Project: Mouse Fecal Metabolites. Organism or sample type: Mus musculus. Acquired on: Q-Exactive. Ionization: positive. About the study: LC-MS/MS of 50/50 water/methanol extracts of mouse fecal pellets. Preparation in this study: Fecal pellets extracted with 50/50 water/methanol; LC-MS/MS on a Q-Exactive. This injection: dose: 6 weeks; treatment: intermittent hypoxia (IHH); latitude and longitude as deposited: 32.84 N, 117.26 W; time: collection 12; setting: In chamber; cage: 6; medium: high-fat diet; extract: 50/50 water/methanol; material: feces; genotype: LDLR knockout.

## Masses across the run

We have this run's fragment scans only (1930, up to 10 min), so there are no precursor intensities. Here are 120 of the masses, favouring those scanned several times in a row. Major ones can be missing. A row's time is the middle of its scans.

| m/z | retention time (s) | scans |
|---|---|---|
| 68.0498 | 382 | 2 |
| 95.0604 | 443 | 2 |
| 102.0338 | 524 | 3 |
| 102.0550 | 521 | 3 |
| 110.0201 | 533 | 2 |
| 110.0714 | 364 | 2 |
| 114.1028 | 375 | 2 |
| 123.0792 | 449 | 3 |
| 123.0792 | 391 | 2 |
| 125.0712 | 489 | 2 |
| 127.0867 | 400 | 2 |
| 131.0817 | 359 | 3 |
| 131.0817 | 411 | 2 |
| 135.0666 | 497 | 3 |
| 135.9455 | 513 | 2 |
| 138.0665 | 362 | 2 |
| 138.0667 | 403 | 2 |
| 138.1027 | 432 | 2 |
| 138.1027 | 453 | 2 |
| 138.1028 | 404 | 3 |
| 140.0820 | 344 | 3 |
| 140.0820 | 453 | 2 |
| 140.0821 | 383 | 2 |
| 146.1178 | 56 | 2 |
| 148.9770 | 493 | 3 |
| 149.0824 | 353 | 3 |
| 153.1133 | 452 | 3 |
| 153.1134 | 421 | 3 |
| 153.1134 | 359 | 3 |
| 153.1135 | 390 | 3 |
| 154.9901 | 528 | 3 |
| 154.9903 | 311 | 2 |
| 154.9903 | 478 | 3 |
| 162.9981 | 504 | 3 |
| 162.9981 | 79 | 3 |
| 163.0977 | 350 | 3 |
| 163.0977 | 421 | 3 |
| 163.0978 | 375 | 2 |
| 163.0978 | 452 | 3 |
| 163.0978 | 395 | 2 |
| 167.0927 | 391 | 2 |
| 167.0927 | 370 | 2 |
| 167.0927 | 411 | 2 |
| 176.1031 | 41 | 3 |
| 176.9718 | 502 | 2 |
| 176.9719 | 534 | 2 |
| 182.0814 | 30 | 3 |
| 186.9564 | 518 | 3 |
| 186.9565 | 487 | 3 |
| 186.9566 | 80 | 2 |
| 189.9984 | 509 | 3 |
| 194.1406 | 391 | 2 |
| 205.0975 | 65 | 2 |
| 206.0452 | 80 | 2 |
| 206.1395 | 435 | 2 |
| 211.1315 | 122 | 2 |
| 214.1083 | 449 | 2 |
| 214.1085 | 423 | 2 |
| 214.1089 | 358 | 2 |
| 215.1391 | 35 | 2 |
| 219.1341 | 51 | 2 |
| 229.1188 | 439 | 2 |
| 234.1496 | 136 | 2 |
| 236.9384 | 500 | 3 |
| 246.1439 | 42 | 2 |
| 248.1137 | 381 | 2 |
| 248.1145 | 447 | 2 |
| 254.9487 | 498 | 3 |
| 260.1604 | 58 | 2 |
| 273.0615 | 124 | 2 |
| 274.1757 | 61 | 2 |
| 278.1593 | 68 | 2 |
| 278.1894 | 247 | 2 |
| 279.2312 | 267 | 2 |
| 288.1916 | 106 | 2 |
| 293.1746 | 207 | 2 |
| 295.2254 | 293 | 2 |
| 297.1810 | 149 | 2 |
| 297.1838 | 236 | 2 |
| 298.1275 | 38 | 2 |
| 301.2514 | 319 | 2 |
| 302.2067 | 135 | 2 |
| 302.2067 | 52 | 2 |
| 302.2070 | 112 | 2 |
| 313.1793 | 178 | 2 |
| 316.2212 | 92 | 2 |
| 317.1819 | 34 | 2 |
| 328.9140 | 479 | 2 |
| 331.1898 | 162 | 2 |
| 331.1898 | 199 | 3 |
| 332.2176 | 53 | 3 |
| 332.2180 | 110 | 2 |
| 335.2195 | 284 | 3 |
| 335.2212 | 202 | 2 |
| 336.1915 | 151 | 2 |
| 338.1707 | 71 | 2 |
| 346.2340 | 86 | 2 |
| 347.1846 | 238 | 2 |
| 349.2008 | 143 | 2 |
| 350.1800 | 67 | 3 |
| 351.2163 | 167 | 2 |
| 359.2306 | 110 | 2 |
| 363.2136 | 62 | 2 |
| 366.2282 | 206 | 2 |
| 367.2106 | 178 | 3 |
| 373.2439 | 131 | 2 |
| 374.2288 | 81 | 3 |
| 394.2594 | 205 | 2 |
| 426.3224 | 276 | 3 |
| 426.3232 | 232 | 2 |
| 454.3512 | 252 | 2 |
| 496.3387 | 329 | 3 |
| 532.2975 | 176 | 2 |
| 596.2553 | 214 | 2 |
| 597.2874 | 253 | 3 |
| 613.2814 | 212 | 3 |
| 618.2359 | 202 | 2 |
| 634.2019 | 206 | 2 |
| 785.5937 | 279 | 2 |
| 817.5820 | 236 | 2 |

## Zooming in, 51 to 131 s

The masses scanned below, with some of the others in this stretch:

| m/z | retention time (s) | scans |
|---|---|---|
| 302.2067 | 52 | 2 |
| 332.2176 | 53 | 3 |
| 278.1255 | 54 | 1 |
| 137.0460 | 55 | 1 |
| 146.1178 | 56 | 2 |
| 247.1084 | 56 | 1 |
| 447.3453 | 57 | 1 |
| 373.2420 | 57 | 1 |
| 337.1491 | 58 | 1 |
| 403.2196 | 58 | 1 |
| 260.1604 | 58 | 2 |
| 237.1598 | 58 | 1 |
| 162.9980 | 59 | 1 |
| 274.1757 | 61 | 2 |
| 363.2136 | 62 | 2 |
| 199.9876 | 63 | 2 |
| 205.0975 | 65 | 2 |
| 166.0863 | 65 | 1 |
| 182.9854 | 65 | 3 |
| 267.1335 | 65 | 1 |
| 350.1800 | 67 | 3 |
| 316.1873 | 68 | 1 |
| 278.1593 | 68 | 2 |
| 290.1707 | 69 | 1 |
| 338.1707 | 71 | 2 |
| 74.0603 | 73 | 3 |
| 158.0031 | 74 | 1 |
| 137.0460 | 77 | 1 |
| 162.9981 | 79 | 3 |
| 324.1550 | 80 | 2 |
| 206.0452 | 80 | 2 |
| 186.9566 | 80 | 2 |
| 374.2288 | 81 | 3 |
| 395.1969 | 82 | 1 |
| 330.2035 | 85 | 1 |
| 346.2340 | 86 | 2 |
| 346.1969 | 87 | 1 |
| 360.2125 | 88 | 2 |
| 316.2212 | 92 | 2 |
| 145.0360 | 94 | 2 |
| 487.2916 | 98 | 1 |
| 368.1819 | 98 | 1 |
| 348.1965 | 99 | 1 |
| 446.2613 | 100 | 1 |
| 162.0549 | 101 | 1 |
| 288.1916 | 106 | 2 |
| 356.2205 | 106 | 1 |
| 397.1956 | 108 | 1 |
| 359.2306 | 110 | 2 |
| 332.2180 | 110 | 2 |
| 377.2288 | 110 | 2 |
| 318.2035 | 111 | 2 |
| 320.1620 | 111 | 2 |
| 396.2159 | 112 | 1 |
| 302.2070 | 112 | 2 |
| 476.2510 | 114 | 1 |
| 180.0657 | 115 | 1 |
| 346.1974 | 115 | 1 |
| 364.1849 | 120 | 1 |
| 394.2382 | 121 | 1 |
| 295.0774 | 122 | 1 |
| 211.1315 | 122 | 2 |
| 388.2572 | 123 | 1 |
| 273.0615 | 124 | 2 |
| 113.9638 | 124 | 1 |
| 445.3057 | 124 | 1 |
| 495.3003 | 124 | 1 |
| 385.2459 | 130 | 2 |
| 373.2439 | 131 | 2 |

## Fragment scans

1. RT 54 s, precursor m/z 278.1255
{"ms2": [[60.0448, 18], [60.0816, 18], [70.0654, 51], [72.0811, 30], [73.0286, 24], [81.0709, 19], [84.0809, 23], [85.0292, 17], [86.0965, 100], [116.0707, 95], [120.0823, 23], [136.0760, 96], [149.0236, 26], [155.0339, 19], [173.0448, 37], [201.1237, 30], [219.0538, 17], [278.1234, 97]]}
Ion formula probably C11H20NO7+. This scan alone may not settle the call. (p = 0.64).
Peaks: 278.1234 C11H20NO7+ precursor | 173.0448 C7H9O5+ loss of C4H11NO2 | 149.0236 C8H5O3+ | 136.0760 C8H10NO+ | 116.0707 C5H10NO2+ loss of C6H10O5 | 86.0965 C5H12N+ loss of C6H8O7 | 85.0292 C4H5O2+ loss of C7H15NO5 | 84.0809 C5H10N+ loss of C6H10O7 | 81.0709 C6H9+ loss of C5H11NO7 | 73.0286 C3H5O2+ | 72.0811 C4H10N+ | 70.0654 C4H8N+ | 60.0816 C3H10N+ | 60.0448 C2H6NO+

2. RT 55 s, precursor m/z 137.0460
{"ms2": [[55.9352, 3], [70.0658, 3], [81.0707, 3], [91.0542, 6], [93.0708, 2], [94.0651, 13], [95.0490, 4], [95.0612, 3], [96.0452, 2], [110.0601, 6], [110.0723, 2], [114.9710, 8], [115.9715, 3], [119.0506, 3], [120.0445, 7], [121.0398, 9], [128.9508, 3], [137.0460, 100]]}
Ion formula probably C5H5N4O+. This scan alone may not settle the call.

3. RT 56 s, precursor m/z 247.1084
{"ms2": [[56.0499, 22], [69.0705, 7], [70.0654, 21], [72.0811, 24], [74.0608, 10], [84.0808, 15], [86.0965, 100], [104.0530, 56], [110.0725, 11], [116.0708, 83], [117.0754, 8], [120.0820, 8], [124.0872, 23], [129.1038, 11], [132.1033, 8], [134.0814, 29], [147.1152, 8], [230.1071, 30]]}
Tentatively Methionylproline, CSCCC(N)C(=O)N1CCCC1C(=O)O or a related isomer (C10H18N2O3S, [M+H]+). (p = 0.68). Likely class: Carboxylic acids and derivatives.
Peaks: 134.0814 C5H12NO3+ loss of C5H7NS | 120.0820 C8H10N+ | 116.0708 C5H10NO2+ loss of C5H9NOS | 104.0530 C4H10NS+ loss of C6H9NO3 | 86.0965 C5H12N+ loss of C5H7NO3S | 84.0808 C5H10N+ loss of C5H9NO3S | 74.0608 C3H8NO+ loss of C7H11NO2S | 72.0811 C4H10N+ loss of C6H9NO3S | 70.0654 C4H8N+ loss of C6H11NO3S | 69.0705 C5H9+ loss of C5H10N2O3S | 56.0499 C3H6N+ loss of C7H13NO3S

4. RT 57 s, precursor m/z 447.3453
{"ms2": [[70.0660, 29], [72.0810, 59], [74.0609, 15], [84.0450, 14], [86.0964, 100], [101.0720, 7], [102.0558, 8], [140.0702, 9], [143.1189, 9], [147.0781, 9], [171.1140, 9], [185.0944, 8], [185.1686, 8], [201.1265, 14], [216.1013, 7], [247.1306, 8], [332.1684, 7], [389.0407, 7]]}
By mass alone: 143.1189 C7H15N2O+, 102.0558 C4H8NO2+, 101.0720 C4H9N2O+, 86.0964 C5H12N+, 84.0450 C4H6NO+, 74.0609 C3H8NO+, 72.0810 C4H10N+, 70.0660 C4H8N+. Commonly read as 86.0964 (leucine or isoleucine immonium), 70.0660 (proline immonium), though other structures fit.

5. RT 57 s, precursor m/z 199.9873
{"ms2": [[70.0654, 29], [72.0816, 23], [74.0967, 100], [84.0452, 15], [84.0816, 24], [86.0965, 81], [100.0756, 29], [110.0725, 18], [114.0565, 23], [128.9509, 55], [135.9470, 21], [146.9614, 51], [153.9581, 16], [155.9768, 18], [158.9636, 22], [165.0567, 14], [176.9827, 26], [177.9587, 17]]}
Likely iron adduct ion: FeC5H8N2O3+. This scan alone may not settle the call. (p = 0.91)

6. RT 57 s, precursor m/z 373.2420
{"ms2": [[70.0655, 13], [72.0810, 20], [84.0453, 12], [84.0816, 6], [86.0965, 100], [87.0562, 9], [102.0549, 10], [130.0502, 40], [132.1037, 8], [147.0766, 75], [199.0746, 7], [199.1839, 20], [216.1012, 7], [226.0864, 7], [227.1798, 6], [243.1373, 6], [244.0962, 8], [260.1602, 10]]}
C17H33N4O5+; most likely C17H32N4O5 as [M+H]+. No structure assigned. (p = 0.94). Likely class: Polypeptides.
Peaks: 260.1602 C11H22N3O4+ loss of C6H11NO | 199.0746 C13H11O2+ | 147.0766 C5H11N2O3+ | 130.0502 C5H8NO3+ | 102.0549 C4H8NO2+ | 87.0562 C3H7N2O+ | 86.0965 C5H12N+ | 84.0816 C5H10N+ | 84.0453 C4H6NO+ | 72.0810 C4H10N+ | 70.0655 C4H8N+
Candidates for C17H32N4O5 [M+H]+, with the chance of each: 12% Leu-Leu-Gln, CC(C)CC(N)C(=O)NC(CC(C)C)C(=O)NC(CCC(N)=O)C(=O)O | 9% Ile-Ile-Gln, CCC(C)C(N)C(=O)NC(C(=O)NC(CCC(N)=O)C(=O)O)C(C)CC | 8% Leu-Ile-Gln, CCC(C)C(NC(=O)C(N)CC(C)C)C(=O)NC(CCC(N)=O)C(=O)O | 7% Ile-Leu-Gln, CCC(C)C(N)C(=O)NC(CC(C)C)C(=O)NC(CCC(N)=O)C(=O)O | 64% not listed

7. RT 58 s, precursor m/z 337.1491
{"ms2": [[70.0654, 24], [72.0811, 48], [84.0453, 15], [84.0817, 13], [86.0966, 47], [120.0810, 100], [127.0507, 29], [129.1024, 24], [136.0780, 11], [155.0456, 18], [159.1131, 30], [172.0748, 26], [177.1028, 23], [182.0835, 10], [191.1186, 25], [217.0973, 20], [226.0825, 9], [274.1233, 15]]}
C15H21N4O5+; most likely C15H20N4O5 as [M+H]+. No structure assigned. (p = 0.81).
Peaks: 226.0825 C9H12N3O4+ loss of C6H9NO | 217.0973 C12H13N2O2+ loss of C3H8N2O3 | 191.1186 C11H15N2O+ loss of C4H6N2O4 | 182.0835 C12H10N2+• | 177.1028 C10H13N2O+ loss of C5H8N2O4 | 172.0748 C11H10NO+ loss of C4H11N3O4 | 159.1131 C7H15N2O2+ loss of C8H6N2O3 | 155.0456 C6H7N2O3+ loss of C9H14N2O2 | 129.1024 C6H13N2O+ | 127.0507 C5H7N2O2+ | 120.0810 C8H10N+ | 86.0966 C5H12N+ | 84.0817 C5H10N+ | 84.0453 C4H6NO+ | 72.0811 C4H10N+ | 70.0654 C4H8N+
Candidates for C15H20N4O5 [M+H]+, with the chance of each: 26% Gly-Asn-Phe, NCC(=O)NC(CC(N)=O)C(=O)NC(Cc1ccccc1)C(=O)O | 7% Asn-Gly-Phe, NC(=O)CC(N)C(=O)NCC(=O)NC(Cc1ccccc1)C(=O)O | 67% not listed

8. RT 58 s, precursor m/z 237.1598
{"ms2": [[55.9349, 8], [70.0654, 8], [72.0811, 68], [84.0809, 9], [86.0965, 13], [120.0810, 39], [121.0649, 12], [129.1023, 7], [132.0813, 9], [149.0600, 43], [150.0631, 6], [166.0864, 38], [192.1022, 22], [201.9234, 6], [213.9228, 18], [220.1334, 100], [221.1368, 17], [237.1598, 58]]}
[M+H]+ of C13H20N2O2; best candidate, uncertain: N-(4-aminobutyl)-3-(4-hydroxyphenyl)propanimidic acid, NCCCCNC(=O)CCc1ccc(O)cc1. (p = 0.61).
Peaks: 237.1598 C13H21N2O2+ precursor | 220.1334 C13H18NO2+ loss of NH3 | 192.1022 C11H14NO2+ loss of C2H7N | 166.0864 C9H12NO2+ loss of C4H9N | 149.0600 C9H9O2+ loss of C4H12N2 | 132.0813 C9H10N+ loss of C4H11NO2 | 129.1023 C6H13N2O+ loss of C7H8O | 121.0649 C8H9O+ loss of C5H12N2O | 120.0810 C8H10N+ loss of C5H11NO2 | 86.0965 C5H12N+ loss of C8H9NO2 | 84.0809 C5H10N+ loss of C8H11NO2 | 72.0811 C4H10N+ loss of C9H11NO2 | 70.0654 C4H8N+ loss of C9H13NO2
Candidates for C13H20N2O2 [M+H]+, with the chance of each: 61% N-(4-aminobutyl)-3-(4-hydroxyphenyl)propanimidic acid, NCCCCNC(=O)CCc1ccc(O)cc1 | 5% N-(4-aminobutyl)-3-(2-hydroxyphenyl)propanamide, NCCCCNC(=O)CCc1ccccc1O | 34% not listed

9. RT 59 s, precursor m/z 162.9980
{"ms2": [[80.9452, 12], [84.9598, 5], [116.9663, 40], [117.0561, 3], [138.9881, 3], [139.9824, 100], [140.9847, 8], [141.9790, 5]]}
Likely inorganic or metal-containing ion. (p = 0.80)

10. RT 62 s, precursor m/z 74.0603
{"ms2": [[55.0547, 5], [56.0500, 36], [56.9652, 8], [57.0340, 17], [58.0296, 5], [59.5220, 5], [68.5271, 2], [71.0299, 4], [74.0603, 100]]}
The ion is C3H8NO+. May be an in-source fragment. (p = 1.00).
Peaks: 74.0603 C3H8NO+ precursor | 58.0296 C2H4NO+ loss of CH4 | 57.0340 C3H5O+ loss of NH3 | 56.0500 C3H6N+ loss of H2O

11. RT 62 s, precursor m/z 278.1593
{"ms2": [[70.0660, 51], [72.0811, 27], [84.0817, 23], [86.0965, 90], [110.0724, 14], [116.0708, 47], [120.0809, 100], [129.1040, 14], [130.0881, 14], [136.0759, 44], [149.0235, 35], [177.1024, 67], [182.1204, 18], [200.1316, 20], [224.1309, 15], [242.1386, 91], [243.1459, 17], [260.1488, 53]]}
C12H24NO6+; most likely C12H23NO6 as [M+H]+. No structure assigned. This scan alone may not settle the call. (p = 0.72).
Peaks: 260.1488 C12H22NO5+ loss of H2O | 242.1386 C12H20NO4+ loss of 2 H2O | 149.0235 C8H5O3+ | 136.0759 C8H10NO+ | 120.0809 C8H10N+ | 116.0708 C5H10NO2+ loss of C7H14O4 | 86.0965 C5H12N+ loss of C7H12O6 | 84.0817 C5H10N+ loss of C7H14O6 | 72.0811 C4H10N+ | 70.0660 C4H8N+

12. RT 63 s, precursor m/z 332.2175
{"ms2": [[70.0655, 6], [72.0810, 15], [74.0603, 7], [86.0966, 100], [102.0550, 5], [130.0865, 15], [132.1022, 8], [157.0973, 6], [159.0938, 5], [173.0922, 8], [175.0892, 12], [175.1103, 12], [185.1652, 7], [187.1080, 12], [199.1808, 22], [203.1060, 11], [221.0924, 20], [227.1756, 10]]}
Tentatively Leu-Ser-Ile, CCC(C)C(NC(=O)C(CO)NC(=O)C(N)CC(C)C)C(=O)O or a related isomer (C15H29N3O5, [M+H]+). (p = 0.52).
Peaks: 227.1756 C12H23N2O2+ loss of C3H7NO3 | 203.1060 C13H15O2+ | 199.1808 C11H23N2O+ loss of C4H7NO4 | 187.1080 C8H15N2O3+ loss of C7H15NO2 | 185.1652 C10H21N2O+ loss of C5H9NO4 | 175.1103 C10H13N3+• | 173.0922 C7H13N2O3+ loss of C8H17NO2 | 157.0973 C7H13N2O2+ loss of C8H17NO3 | 132.1022 C6H14NO2+ | 130.0865 C6H12NO2+ | 102.0550 C4H8NO2+ | 86.0966 C5H12N+ | 74.0603 C3H8NO+ | 72.0810 C4H10N+ | 70.0655 C4H8N+

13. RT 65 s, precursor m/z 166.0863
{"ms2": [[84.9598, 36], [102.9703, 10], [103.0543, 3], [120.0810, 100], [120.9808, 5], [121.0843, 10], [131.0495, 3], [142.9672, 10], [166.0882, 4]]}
Likely Phenylalanine, NC(Cc1ccccc1)C(=O)O (C9H11NO2, [M+H]+). (p = 0.82).
Peaks: 166.0882 C9H12NO2+ precursor | 120.0810 C8H10N+ phenylalanine immonium
Candidates for C9H11NO2 [M+H]+, with the chance of each: 82% Phenylalanine, NC(Cc1ccccc1)C(=O)O | 18% not listed

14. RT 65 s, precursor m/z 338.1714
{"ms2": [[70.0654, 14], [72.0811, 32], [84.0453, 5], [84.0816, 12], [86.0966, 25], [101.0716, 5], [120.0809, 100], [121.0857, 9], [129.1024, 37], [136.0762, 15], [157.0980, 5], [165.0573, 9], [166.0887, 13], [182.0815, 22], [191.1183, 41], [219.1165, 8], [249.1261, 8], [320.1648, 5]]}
Tentatively Thr-Ala-Phe, CC(NC(=O)C(N)C(C)O)C(=O)NC(Cc1ccccc1)C(=O)O or a related isomer (C16H23N3O5, [M+H]+). (p = 0.51).
Peaks: 191.1183 C11H15N2O+ loss of C5H9NO4 | 182.0815 C9H12NO3+ loss of C7H12N2O2 | 157.0980 C7H13N2O2+ loss of C9H11NO3 | 136.0762 C8H10NO+ | 129.1024 C6H13N2O+ | 120.0809 C8H10N+ | 101.0716 C4H9N2O+ | 86.0966 C5H12N+ | 84.0816 C5H10N+ | 84.0453 C4H6NO+ | 72.0811 C4H10N+ | 70.0654 C4H8N+

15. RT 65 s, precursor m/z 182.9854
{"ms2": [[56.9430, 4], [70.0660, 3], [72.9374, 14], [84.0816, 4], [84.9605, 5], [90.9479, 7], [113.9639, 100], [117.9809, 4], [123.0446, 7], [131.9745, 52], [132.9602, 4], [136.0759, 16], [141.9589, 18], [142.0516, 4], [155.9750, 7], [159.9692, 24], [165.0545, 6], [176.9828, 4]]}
Likely inorganic or metal-containing ion. (p = 0.80)

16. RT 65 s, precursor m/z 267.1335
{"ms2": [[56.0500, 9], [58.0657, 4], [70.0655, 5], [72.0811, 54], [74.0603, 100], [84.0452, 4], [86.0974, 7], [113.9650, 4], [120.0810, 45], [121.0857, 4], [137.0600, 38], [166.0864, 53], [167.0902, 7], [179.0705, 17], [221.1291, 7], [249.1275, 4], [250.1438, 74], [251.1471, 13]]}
[M+H]+ of C13H18N2O4; probably H-Thr-Phe-OH, CC(O)C(N)C(=O)NC(Cc1ccccc1)C(=O)O or a near isomer. (p = 0.81). Likely class: Carboxylic acids and derivatives.
Peaks: 221.1291 C12H17N2O2+ loss of CH2O2 | 179.0705 C10H11O3+ loss of C3H8N2O | 166.0864 C9H12NO2+ loss of C4H7NO2 | 137.0600 C8H9O2+ loss of C5H10N2O2 | 120.0810 C8H10N+ loss of C5H9NO4 | 86.0974 C5H12N+ loss of C8H7NO4 | 74.0603 C3H8NO+ loss of C10H11NO3 | 72.0811 C4H10N+ loss of C9H9NO4 | 70.0655 C4H8N+ loss of C9H11NO4 | 58.0657 C3H8N+ | 56.0500 C3H6N+

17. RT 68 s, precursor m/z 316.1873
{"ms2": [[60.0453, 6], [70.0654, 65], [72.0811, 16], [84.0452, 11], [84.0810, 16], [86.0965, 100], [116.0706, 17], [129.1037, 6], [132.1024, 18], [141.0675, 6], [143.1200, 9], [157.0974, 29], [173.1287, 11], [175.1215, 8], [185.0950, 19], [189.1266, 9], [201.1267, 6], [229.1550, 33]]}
Tentatively Ser-Pro-Ile, CCC(C)C(NC(=O)C1CCCN1C(=O)C(N)CO)C(=O)O or a related isomer (C14H25N3O5, [M+H]+). (p = 0.52).
Peaks: 229.1550 C11H21N2O3+ loss of C3H5NO2 | 189.1266 C13H17O+ | 173.1287 C8H17N2O2+ loss of C6H9NO3 | 157.0974 C7H13N2O2+ loss of C7H13NO3 | 132.1024 C6H14NO2+ loss of C8H12N2O3 | 116.0706 C5H10NO2+ | 86.0965 C5H12N+ | 84.0810 C5H10N+ | 84.0452 C4H6NO+ | 72.0811 C4H10N+ | 70.0654 C4H8N+ | 60.0453 C2H6NO+

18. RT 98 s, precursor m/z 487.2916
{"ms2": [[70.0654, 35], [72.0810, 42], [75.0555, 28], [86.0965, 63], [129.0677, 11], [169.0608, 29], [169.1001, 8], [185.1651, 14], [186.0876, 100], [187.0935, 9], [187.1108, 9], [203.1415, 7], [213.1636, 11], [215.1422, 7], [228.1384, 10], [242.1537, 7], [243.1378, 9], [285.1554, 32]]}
C21H39N6O7+; most likely C21H38N6O7 as [M+H]+. No structure assigned. (p = 0.93). Likely class: Carboxylic acids and derivatives.
Peaks: 285.1554 C12H21N4O4+ | 243.1378 C16H19O2+ | 242.1537 C16H20NO+ | 228.1384 C15H18NO+ | 215.1422 C15H19O+ | 213.1636 C16H21+ | 187.1108 C13H15O+ | 186.0876 C7H12N3O3+ | 185.1651 C10H21N2O+ | 169.1001 C13H13+ | 169.0608 C7H9N2O3+ | 86.0965 C5H12N+ | 75.0555 C2H7N2O+ | 72.0810 C4H10N+ | 70.0654 C4H8N+

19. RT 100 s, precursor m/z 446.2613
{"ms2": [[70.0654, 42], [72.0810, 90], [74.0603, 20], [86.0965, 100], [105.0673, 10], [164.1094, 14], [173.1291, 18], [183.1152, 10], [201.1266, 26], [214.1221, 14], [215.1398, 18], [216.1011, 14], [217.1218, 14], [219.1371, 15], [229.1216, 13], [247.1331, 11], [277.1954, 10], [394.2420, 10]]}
C19H36N5O7+; most likely C19H35N5O7 as [M+H]+. No structure assigned. (p = 0.91).
Peaks: 229.1216 C15H17O2+ | 219.1371 C14H19O2+ | 217.1218 C14H17O2+ | 216.1011 C13H14NO2+ | 215.1398 C10H19N2O3+ | 214.1221 C14H16NO+ | 201.1266 C14H17O+ | 173.1291 C8H17N2O2+ | 86.0965 C5H12N+ | 74.0603 C3H8NO+ | 72.0810 C4H10N+ | 70.0654 C4H8N+

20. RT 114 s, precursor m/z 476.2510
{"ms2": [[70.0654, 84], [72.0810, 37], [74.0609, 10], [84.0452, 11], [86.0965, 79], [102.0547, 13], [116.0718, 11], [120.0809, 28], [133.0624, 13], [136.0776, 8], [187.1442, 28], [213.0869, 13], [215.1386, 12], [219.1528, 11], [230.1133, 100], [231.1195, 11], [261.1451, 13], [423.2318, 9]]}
The ion is C23H34N5O6+. (p = 0.99).
Peaks: 261.1451 C11H21N2O5+ | 230.1133 C9H16N3O4+ | 215.1386 C10H19N2O3+ | 213.0869 C9H13N2O4+ | 187.1442 C9H19N2O2+ | 133.0624 C7H7N3+• | 120.0809 C8H10N+ | 116.0718 C5H10NO2+ | 102.0547 C4H8NO2+ | 86.0965 C5H12N+ | 84.0452 C4H6NO+ | 74.0609 C3H8NO+ | 72.0810 C4H10N+ | 70.0654 C4H8N+

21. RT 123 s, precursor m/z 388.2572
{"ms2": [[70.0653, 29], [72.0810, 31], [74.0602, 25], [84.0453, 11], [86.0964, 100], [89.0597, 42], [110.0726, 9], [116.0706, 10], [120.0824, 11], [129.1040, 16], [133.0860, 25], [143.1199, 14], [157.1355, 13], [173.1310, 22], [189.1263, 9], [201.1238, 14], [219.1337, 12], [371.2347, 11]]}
Ion formula probably C16H38NO9+. This scan alone may not settle the call. (p = 0.76).
Peaks: 189.1263 C13H17O+ | 133.0860 C6H13O3+ | 89.0597 C4H9O2+

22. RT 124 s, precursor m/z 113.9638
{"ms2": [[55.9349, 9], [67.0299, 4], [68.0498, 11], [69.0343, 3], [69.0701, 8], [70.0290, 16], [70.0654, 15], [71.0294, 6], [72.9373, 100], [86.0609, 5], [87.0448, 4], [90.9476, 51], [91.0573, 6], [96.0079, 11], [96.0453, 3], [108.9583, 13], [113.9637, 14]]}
Likely iron adduct ion: FeC2H4NO+. (p = 0.97)

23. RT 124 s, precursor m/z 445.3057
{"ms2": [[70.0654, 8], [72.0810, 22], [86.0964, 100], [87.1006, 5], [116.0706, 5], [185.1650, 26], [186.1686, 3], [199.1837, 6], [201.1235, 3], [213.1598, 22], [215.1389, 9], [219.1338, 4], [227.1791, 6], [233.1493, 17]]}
C21H41N4O6+; most likely C21H40N4O6 as [M+H]+. No structure assigned. This scan alone may not settle the call. (p = 0.78).
Peaks: 233.1493 C10H21N2O4+ | 227.1791 C17H23+ | 219.1338 C9H19N2O4+ | 215.1389 C10H19N2O3+ | 213.1598 C11H21N2O2+ | 185.1650 C10H21N2O+ | 116.0706 C5H10NO2+ | 86.0964 C5H12N+ | 72.0810 C4H10N+ | 70.0654 C4H8N+

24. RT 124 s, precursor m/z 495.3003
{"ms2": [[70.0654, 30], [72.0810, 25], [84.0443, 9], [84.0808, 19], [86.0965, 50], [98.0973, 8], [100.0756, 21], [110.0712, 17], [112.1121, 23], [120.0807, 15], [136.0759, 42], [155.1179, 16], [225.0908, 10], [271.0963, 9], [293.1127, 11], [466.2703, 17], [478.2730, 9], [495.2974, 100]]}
C28H39N4O4+; most likely C28H38N4O4 as [M+H]+. No structure assigned. (p = 0.79).
Peaks: 495.2974 C28H39N4O4+ precursor | 478.2730 C28H36N3O4+ loss of NH3 | 466.2703 C27H36N3O4+ loss of CH3N | 225.0908 C15H13O2+ | 155.1179 C8H15N2O+ | 136.0759 C8H10NO+ | 120.0807 C8H10N+ | 112.1121 C7H14N+ | 110.0712 C5H8N3+ | 100.0756 C5H10NO+ | 98.0973 C6H12N+ | 86.0965 C5H12N+ | 84.0808 C5H10N+ | 84.0443 C4H6NO+ | 72.0810 C4H10N+ | 70.0654 C4H8N+
Candidates for C28H38N4O4 [M+H]+, with the chance of each: 17% O=C1CC2NCCCNCCCCN(CCCN1)C(=O)CCc1ccc(O)c(c1)Oc1ccc2cc1 (in silico) | 83% not listed

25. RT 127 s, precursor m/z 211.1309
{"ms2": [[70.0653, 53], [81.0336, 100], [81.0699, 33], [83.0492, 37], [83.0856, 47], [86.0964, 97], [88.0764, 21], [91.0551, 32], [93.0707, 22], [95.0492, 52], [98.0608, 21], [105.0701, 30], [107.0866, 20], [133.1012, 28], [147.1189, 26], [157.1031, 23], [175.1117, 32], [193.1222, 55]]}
By mass alone: 88.0764 C4H10NO+, 86.0964 C5H12N+, 83.0856 C6H11+. Commonly read as 86.0964 (leucine or isoleucine immonium), though other structures fit.

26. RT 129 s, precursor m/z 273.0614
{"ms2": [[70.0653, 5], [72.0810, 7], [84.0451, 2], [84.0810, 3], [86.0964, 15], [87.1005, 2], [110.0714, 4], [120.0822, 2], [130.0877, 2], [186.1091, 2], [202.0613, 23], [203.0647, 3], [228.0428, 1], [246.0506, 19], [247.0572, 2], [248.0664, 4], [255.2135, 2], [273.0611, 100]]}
C12H9N4O4+; most likely C12H8N4O4 as [M+H]+. No structure assigned.

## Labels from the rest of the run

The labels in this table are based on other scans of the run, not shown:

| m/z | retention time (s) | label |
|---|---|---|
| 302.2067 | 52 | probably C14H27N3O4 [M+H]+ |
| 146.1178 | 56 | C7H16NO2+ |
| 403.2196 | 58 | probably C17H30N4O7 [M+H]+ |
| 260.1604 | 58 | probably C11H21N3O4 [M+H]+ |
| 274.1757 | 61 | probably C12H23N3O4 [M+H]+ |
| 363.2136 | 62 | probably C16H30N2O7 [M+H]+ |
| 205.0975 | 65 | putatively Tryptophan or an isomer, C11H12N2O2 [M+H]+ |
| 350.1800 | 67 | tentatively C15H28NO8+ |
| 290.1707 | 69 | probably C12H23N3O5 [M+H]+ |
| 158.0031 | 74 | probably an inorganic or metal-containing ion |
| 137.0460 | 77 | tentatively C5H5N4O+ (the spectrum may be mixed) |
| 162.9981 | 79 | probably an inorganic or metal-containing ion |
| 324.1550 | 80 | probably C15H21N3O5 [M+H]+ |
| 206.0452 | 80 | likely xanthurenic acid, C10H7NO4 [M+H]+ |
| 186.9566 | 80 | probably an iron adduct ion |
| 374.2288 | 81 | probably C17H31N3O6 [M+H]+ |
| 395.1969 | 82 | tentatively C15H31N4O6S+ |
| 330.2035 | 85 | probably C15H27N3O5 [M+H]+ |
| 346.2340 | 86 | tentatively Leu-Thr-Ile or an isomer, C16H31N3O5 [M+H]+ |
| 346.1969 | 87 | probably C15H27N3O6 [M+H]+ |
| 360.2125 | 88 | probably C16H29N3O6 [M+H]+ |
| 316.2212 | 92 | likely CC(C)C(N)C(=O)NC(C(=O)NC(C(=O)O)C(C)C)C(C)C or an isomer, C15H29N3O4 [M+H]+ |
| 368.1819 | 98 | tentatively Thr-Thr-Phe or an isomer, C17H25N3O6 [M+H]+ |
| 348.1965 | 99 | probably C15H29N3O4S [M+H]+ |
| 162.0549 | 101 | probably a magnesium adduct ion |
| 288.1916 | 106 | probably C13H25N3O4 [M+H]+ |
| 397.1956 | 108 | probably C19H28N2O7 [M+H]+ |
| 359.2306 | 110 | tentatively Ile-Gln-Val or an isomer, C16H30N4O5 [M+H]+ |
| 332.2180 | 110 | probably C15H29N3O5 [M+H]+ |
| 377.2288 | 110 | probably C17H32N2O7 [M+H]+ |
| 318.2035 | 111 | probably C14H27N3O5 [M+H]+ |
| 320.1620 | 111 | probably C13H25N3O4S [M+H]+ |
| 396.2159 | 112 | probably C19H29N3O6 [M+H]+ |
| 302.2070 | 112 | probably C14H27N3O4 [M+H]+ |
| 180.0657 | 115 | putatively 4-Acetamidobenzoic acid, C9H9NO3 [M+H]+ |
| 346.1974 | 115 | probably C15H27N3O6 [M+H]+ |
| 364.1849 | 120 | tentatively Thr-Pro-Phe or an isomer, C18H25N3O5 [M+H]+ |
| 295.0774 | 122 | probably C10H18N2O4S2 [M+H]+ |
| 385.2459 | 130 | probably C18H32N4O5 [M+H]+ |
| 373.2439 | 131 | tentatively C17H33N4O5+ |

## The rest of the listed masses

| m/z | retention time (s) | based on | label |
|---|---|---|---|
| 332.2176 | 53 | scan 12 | tentatively Leu-Ser-Ile or an isomer, C15H29N3O5 [M+H]+ |
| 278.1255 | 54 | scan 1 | tentatively C11H20NO7+ |
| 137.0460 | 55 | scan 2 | tentatively C5H5N4O+ |
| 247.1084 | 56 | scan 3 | tentatively Methionylproline or an isomer, C10H18N2O3S [M+H]+ |
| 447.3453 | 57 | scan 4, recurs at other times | unknown (perhaps background, or a peak's tail) |
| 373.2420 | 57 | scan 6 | probably C17H32N4O5 [M+H]+ |
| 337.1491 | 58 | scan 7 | probably C15H20N4O5 [M+H]+ |
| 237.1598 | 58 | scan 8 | tentatively N-(4-aminobutyl)-3-(4-hydroxyphenyl)propanimidic acid, C13H20N2O2 [M+H]+ |
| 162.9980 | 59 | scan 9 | probably an inorganic or metal-containing ion |
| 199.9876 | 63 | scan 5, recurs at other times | probably an iron adduct ion (perhaps background, or a peak's tail) |
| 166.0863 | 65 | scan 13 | likely Phenylalanine, C9H11NO2 [M+H]+ |
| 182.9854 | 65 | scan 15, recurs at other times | probably an inorganic or metal-containing ion (perhaps background, or a peak's tail) |
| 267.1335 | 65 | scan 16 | likely H-Thr-Phe-OH or an isomer, C13H18N2O4 [M+H]+ |
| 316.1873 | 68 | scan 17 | tentatively Ser-Pro-Ile or an isomer, C14H25N3O5 [M+H]+ |
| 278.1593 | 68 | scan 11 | probably C12H23NO6 [M+H]+ |
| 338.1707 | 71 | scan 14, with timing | tentatively Thr-Ala-Phe or an isomer, C16H23N3O5 [M+H]+, though it may just be [M+Na]+ of the molecule that gives 316.1873 (tentatively Ser-Pro-Ile or an isomer) |
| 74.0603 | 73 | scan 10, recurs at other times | C3H8NO+ (perhaps background, or a peak's tail) |
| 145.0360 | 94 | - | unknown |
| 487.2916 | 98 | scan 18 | probably C21H38N6O7 [M+H]+ |
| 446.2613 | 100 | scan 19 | probably C19H35N5O7 [M+H]+ |
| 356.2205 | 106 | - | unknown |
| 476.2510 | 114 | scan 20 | C23H34N5O6+ |
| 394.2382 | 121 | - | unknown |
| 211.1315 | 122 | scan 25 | unknown |
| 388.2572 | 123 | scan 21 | tentatively C16H38NO9+ |
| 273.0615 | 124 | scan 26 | probably C12H8N4O4 [M+H]+ |
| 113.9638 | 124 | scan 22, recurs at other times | probably an iron adduct ion (perhaps background, or a peak's tail) |
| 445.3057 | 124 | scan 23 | probably C21H40N4O6 [M+H]+ |
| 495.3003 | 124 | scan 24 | probably C28H38N4O4 [M+H]+ |